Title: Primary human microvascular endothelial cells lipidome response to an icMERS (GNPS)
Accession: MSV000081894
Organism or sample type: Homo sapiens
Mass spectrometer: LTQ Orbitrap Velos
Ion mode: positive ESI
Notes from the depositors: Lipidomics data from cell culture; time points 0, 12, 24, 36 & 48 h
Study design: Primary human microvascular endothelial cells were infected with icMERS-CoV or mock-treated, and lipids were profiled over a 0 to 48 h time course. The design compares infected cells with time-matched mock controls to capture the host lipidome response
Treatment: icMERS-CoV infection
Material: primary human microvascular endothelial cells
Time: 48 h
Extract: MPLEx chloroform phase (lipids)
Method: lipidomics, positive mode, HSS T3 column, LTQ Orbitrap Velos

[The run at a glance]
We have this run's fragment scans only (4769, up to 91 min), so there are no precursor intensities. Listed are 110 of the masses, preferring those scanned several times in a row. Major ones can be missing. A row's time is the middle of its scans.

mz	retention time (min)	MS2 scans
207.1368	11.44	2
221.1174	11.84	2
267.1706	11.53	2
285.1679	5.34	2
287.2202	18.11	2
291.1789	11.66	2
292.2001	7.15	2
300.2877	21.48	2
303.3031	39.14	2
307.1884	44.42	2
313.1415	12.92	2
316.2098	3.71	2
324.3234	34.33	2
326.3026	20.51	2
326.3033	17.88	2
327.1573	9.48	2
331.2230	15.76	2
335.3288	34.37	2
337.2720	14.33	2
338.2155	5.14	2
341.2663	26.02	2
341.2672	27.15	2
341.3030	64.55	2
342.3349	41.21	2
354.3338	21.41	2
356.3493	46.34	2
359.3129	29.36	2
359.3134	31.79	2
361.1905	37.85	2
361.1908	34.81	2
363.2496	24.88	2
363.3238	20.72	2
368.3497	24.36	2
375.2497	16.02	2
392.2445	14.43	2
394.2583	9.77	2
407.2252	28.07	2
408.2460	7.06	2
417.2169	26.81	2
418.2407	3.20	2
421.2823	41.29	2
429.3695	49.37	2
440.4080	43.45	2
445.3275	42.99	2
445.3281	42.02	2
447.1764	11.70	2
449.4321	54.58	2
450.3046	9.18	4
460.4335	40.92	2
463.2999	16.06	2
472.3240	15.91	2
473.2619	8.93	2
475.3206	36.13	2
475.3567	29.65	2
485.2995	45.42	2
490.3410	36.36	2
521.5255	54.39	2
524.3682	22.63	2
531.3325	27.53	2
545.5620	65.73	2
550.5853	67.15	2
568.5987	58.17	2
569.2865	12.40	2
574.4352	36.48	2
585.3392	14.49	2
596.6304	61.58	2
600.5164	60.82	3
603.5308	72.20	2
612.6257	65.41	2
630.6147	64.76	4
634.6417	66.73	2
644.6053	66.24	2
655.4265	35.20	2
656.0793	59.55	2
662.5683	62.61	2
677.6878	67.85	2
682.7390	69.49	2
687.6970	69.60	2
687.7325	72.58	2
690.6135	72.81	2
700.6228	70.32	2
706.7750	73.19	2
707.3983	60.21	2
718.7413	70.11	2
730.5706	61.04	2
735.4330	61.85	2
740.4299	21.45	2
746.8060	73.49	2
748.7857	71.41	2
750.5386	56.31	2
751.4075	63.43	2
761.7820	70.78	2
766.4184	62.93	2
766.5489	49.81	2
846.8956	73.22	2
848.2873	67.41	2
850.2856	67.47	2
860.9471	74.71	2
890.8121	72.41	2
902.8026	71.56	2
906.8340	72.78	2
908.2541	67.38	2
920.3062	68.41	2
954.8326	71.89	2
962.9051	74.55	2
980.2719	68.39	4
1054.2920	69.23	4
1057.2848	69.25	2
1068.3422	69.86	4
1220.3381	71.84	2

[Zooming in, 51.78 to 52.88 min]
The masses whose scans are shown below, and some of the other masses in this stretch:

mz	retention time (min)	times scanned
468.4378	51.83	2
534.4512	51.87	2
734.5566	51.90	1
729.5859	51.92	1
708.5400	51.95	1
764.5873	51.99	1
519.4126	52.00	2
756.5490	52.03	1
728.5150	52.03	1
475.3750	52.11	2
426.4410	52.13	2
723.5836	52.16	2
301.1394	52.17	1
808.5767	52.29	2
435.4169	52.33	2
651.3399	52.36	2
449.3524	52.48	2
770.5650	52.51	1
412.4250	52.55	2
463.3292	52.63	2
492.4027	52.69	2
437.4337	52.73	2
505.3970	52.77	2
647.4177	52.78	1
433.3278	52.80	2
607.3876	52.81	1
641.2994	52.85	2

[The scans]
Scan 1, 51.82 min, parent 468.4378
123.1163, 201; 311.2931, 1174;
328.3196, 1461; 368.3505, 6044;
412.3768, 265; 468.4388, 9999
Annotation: [M+H]+ of C29H57NO3; probably CCCCCCCCCCCCCCCCCC(=O)OCCN1C(C)(C)CC(O)CC1(C)C or a near isomer. Class: Fatty Acyls.
Peak assignments:
m/z 468.4388 C29H58NO3+ (precursor)
m/z 412.3768 C25H50NO3+ loss of C4H8
m/z 368.3505 C23H46NO2+
m/z 328.3196 C20H42NO2+
m/z 311.2931 C20H39O2+

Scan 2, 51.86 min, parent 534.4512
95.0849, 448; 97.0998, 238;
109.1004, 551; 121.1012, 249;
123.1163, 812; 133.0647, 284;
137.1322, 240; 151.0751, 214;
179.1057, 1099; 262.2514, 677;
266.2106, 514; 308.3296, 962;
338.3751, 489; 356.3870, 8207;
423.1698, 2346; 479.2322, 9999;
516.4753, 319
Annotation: Low-mass fragments fit 123.1163 C9H15+, 109.1004 C8H13+.

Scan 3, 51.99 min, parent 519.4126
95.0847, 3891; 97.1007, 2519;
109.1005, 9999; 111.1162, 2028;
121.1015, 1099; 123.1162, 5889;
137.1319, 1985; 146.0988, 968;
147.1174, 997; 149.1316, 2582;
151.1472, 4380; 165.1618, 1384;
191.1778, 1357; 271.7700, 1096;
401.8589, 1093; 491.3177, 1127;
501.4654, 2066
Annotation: Low-mass fragments fit 151.1472 C11H19+, 149.1316 C11H17+, 137.1319 C10H17+, 123.1162 C9H15+, 111.1162 C8H15+, 109.1005 C8H13+, 97.1007 C7H13+, 95.0847 C7H11+.

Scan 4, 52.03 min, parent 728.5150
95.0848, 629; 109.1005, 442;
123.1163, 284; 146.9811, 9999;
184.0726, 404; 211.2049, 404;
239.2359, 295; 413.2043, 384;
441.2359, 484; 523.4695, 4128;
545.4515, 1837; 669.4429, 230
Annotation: Ion C38H76NNaO8P+, likely [M+Na]+ of C38H76NO8P; structure open.
Peak assignments:
m/z 523.4695 C33H63O4+
m/z 441.2359 C21H39NaO6P+
m/z 211.2049 C14H27O+
m/z 146.9811 C2H5NaO4P+
m/z 109.1005 C8H13+
m/z 95.0848 C7H11+

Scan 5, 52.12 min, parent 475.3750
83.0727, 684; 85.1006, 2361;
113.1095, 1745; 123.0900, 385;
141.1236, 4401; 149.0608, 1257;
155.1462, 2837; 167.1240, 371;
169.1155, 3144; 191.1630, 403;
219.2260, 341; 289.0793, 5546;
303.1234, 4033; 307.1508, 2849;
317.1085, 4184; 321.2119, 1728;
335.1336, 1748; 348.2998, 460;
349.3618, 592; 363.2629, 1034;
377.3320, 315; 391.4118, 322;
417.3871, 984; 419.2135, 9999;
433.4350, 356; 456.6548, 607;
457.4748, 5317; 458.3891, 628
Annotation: Ion formula probably C30H51O4+. This scan alone may not settle the call. Some main peaks are unassigned, so the spectrum may be mixed.

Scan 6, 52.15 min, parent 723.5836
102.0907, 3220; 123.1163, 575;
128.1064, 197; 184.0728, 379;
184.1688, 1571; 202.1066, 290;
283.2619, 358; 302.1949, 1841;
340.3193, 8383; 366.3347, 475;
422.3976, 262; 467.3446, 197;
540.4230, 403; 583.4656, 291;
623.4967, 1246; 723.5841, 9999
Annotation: Ion formula probably C42H79N2O7+.
Peak assignments:
m/z 723.5841 C42H79N2O7+ (precursor)
m/z 623.4967 C36H67N2O6+
m/z 540.4230 C31H58NO6+
m/z 366.3347 C23H44NO2+
m/z 340.3193 C21H42NO2+
m/z 302.1949 C15H28NO5+
m/z 283.2619 C18H35O2+
m/z 184.1688 C11H22NO+
m/z 123.1163 C9H15+
m/z 102.0907 C5H12NO+

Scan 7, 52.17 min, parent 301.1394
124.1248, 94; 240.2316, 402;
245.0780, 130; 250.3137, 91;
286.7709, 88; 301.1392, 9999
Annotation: Ion C16H22NaO4+, likely [M+Na]+ of C16H22O4; structure open.

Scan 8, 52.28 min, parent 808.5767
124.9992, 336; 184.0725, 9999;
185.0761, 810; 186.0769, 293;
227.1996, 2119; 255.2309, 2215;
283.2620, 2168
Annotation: [M+H]+ of PC 38:5, C46H82NO8P (rule-based lipid annotation).
Peak assignments:
m/z 283.2620 C18H35O2+
m/z 255.2309 C16H31O2+
m/z 227.1996 C14H27O2+
m/z 184.0725 C5H15NO4P+

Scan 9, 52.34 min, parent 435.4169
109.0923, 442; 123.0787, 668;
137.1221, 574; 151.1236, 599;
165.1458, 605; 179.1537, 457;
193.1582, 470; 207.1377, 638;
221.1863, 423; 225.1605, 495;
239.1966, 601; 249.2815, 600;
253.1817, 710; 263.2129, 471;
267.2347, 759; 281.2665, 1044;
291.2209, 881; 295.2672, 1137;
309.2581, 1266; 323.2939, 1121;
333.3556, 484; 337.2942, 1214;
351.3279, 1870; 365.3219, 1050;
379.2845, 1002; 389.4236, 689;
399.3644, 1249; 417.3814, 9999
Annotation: The ion is C29H55O2+. This scan alone may not settle the call. Some main peaks are unassigned, so the spectrum may be mixed.

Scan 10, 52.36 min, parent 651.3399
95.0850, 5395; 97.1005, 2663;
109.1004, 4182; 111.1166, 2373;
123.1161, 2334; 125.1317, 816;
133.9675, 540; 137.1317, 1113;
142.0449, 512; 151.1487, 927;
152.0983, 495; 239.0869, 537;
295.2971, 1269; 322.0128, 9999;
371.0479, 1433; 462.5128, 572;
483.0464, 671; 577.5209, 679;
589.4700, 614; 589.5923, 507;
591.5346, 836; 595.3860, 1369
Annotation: Low-mass fragments fit 137.1317 C10H17+, 125.1317 C9H17+, 123.1161 C9H15+, 111.1166 C8H15+, 109.1004 C8H13+, 97.1005 C7H13+, 95.0850 C7H11+.

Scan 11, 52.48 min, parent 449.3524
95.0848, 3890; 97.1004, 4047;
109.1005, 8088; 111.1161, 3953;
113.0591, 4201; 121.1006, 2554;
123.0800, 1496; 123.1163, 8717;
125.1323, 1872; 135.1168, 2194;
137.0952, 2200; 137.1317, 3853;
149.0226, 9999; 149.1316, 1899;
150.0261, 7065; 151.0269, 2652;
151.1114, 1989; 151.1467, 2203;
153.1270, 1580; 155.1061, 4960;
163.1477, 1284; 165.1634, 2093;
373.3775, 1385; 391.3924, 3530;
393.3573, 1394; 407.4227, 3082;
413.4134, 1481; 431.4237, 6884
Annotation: Low-mass fragments fit 165.1634 C12H21+, 163.1477 C12H19+, 155.1061 C9H15O2+, 153.1270 C10H17O+, 151.1467 C11H19+, 151.1114 C10H15O+, 149.1316 C11H17+, 137.1317 C10H17+, 137.0952 C9H13O+, 135.1168 C10H15+, 125.1323 C9H17+, 123.1163 C9H15+, 123.0800 C8H11O+, 121.1006 C9H13+, 113.0591 C6H9O2+, 111.1161 C8H15+, 109.1005 C8H13+, 97.1004 C7H13+, 95.0848 C7H11+.

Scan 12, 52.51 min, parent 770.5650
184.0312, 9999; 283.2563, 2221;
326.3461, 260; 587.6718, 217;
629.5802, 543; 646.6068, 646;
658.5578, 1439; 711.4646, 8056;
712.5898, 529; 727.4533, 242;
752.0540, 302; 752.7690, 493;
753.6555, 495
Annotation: Ion formula probably C43H81NO8P+.

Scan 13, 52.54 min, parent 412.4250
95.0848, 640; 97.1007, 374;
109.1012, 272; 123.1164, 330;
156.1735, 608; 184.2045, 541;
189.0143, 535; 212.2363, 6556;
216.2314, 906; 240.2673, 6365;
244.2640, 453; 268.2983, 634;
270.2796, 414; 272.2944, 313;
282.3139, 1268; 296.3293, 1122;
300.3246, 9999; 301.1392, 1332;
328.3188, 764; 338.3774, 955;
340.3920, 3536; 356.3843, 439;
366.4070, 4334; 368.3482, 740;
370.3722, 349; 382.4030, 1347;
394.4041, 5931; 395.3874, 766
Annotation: Low-mass fragments fit 156.1735 C10H22N+, 95.0848 C7H11+.

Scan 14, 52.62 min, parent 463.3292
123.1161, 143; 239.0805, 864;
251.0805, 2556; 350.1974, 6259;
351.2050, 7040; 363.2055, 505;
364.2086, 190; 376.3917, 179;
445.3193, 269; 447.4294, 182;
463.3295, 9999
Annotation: [M+H]+ of C30H42N2O2; a weak lead is 1,4-bis(octylamino)anthracene-9,10-dione, CCCCCCCCNc1ccc(NCCCCCCCC)c2c1C(=O)c1ccccc1C2=O or something close to it.
Peak assignments:
m/z 463.3295 C30H43N2O2+ (precursor)
m/z 363.2055 C23H27N2O2+
m/z 351.2050 C22H27N2O2+
m/z 350.1974 C22H26N2O2+•
m/z 251.0805 C15H11N2O2+
m/z 239.0805 C14H11N2O2+
Ranked candidates for C30H42N2O2 [M+H]+:
1,4-bis(octylamino)anthracene-9,10-dione, CCCCCCCCNc1ccc(NCCCCCCCC)c2c1C(=O)c1ccccc1C2=O 26%
1,4-bis(2-ethylhexylamino)anthracene-9,10-dione, CCCCC(CC)CNc1ccc(NCC(CC)CCCC)c2c1C(=O)c1ccccc1C2=O 26%
something else 48%

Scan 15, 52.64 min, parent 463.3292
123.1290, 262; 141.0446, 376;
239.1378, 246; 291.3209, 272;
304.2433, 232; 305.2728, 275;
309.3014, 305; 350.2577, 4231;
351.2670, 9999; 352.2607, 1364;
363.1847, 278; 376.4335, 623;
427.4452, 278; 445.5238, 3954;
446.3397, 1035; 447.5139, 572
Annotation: [M+H]+ of C30H42N2O2; a weak lead is 1,4-bis(octylamino)anthracene-9,10-dione, CCCCCCCCNc1ccc(NCCCCCCCC)c2c1C(=O)c1ccccc1C2=O or something close to it. This scan alone may not settle the call.
Peak assignments:
m/z 351.2670 C25H35O+
m/z 350.2577 C25H34O+•
Ranked candidates for C30H42N2O2 [M+H]+:
1,4-bis(octylamino)anthracene-9,10-dione, CCCCCCCCNc1ccc(NCCCCCCCC)c2c1C(=O)c1ccccc1C2=O 23%
1,4-bis(2-ethylhexylamino)anthracene-9,10-dione, CCCCC(CC)CNc1ccc(NCC(CC)CCCC)c2c1C(=O)c1ccccc1C2=O 23%
something else 54%

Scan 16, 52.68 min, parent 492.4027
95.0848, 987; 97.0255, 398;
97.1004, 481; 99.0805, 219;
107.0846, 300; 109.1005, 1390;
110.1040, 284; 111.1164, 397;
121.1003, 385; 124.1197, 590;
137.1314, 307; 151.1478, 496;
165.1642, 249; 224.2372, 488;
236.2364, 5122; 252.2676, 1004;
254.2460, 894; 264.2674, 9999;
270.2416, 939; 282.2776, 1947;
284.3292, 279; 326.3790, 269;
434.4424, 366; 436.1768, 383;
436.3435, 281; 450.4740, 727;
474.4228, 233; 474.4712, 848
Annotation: Ion formula probably C30H54NO4+.
Peak assignments:
m/z 282.2776 C18H36NO+
m/z 270.2416 C16H32NO2+
m/z 264.2674 C18H34N+
m/z 254.2460 C16H32NO+
m/z 252.2676 C17H34N+
m/z 236.2364 C16H30N+
m/z 224.2372 C15H30N+
m/z 151.1478 C11H19+
m/z 109.1005 C8H13+
m/z 97.1004 C7H13+
m/z 95.0848 C7H11+

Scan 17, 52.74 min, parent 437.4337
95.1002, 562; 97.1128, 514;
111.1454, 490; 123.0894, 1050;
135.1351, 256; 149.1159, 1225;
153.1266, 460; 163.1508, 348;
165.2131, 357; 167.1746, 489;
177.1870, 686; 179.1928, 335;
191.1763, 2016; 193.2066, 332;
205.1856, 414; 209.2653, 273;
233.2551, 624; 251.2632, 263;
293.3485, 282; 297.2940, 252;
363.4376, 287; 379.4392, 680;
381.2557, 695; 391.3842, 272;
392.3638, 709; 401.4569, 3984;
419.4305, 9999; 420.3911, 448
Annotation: The ion is C29H57O2+. This scan alone may not settle the call. Some main peaks are unassigned, so the spectrum may be mixed.

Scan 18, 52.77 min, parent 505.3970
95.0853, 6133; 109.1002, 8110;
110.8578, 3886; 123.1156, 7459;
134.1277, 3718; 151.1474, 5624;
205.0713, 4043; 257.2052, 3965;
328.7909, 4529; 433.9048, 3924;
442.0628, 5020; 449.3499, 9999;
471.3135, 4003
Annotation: Ion formula probably C30H53N2O4+.

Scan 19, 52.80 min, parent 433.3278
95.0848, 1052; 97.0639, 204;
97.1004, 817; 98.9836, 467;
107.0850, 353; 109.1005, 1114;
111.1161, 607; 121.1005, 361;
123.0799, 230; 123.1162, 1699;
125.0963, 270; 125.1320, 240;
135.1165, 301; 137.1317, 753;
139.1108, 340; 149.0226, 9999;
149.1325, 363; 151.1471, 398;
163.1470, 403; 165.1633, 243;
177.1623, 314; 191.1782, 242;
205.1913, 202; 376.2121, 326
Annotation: Ion C27H45O4+, likely [M+H]+ of C27H44O4; structure open.
Peak assignments:
m/z 163.1470 C12H19+
m/z 149.0226 C8H5O3+
m/z 137.1317 C10H17+
m/z 123.1162 C9H15+
m/z 111.1161 C8H15+
m/z 109.1005 C8H13+
m/z 97.1004 C7H13+
m/z 95.0848 C7H11+

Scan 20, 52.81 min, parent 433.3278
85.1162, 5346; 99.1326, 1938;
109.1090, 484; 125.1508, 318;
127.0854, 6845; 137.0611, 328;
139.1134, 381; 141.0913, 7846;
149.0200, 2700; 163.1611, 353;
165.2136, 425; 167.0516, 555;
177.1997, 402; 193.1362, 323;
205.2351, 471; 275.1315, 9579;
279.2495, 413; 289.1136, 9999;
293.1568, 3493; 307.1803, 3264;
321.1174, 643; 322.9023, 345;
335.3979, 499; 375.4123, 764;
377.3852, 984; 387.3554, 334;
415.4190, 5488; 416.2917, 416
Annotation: The ion is C27H45O4+. This scan alone may not settle the call. Some main peaks are unassigned, so the spectrum may be mixed.

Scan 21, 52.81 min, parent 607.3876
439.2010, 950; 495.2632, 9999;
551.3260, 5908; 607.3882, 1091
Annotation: Ion C38H56O4P+, likely [M+H]+ of C38H55O4P; structure open.
Peak assignments:
m/z 607.3882 C38H56O4P+ (precursor)
m/z 551.3260 C34H48O4P+ loss of C4H8
m/z 495.2632 C30H40O4P+
m/z 439.2010 C26H32O4P+
Ranked candidates for C38H55O4P [M+H]+:
CC(C)(C)c1ccc(OP(=O)(Oc2ccc(C(C)(C)C)cc2C(C)(C)C)Oc2ccc(C(C)(C)C)cc2C(C)(C)C)cc1 (in silico) 16%
(2-tert-butylphenyl) bis(2,4-ditert-butylphenyl) phosphate, CC(C)(C)c1ccc(OP(=O)(Oc2ccccc2C(C)(C)C)Oc2ccc(C(C)(C)C)cc2C(C)(C)C)c(C(C)(C)C)c1 4%
something else 80%

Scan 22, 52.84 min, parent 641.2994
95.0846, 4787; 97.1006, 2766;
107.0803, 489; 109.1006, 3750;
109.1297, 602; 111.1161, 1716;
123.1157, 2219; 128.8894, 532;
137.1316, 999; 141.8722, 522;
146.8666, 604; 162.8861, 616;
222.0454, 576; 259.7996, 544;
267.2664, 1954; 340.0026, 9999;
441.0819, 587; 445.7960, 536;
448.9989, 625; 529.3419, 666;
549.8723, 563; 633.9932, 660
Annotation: Low-mass fragments fit 137.1316 C10H17+, 123.1157 C9H15+, 111.1161 C8H15+, 109.1006 C8H13+, 97.1006 C7H13+, 95.0846 C7H11+.

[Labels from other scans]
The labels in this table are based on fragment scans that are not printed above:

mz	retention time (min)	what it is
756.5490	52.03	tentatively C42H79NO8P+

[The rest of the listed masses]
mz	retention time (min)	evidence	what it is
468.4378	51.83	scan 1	likely CCCCCCCCCCCCCCCCCC(=O)OCCN1C(C)(C)CC(O)CC1(C)C or an isomer, C29H57NO3 [M+H]+, usually a lab contaminant
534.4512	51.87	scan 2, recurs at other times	not assigned (perhaps background, or a peak's tail)
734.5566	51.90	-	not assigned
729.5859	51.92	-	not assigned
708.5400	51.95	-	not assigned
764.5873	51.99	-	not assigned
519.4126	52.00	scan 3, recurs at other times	not assigned (perhaps background, or a peak's tail)
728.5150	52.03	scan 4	probably C38H76NO8P [M+Na]+
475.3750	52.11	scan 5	tentatively C30H51O4+ (the spectrum may be mixed)
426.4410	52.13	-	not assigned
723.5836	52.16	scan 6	tentatively C42H79N2O7+
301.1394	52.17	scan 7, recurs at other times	probably C16H22O4 [M+Na]+ (perhaps background, or a peak's tail)
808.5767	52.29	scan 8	PC 38:5, C46H82NO8P [M+H]+
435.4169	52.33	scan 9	probably C29H55O2+ (the spectrum may be mixed)
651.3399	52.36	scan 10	not assigned
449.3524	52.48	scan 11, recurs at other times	not assigned (perhaps background, or a peak's tail)
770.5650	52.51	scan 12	tentatively C43H81NO8P+
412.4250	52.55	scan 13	not assigned
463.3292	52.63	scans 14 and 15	tentatively 1,4-bis(octylamino)anthracene-9,10-dione or an isomer, C30H42N2O2 [M+H]+, usually a lab contaminant
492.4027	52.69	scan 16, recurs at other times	tentatively C30H54NO4+ (perhaps background, or a peak's tail)
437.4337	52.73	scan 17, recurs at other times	probably C29H57O2+ (the spectrum may be mixed) (perhaps background, or a peak's tail)
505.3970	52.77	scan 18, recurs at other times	tentatively C30H53N2O4+ (perhaps background, or a peak's tail)
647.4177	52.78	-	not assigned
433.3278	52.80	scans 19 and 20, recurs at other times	probably C27H44O4 [M+H]+ (perhaps background, or a peak's tail)
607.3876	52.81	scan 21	probably C38H55O4P [M+H]+
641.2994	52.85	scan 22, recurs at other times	not assigned (perhaps background, or a peak's tail)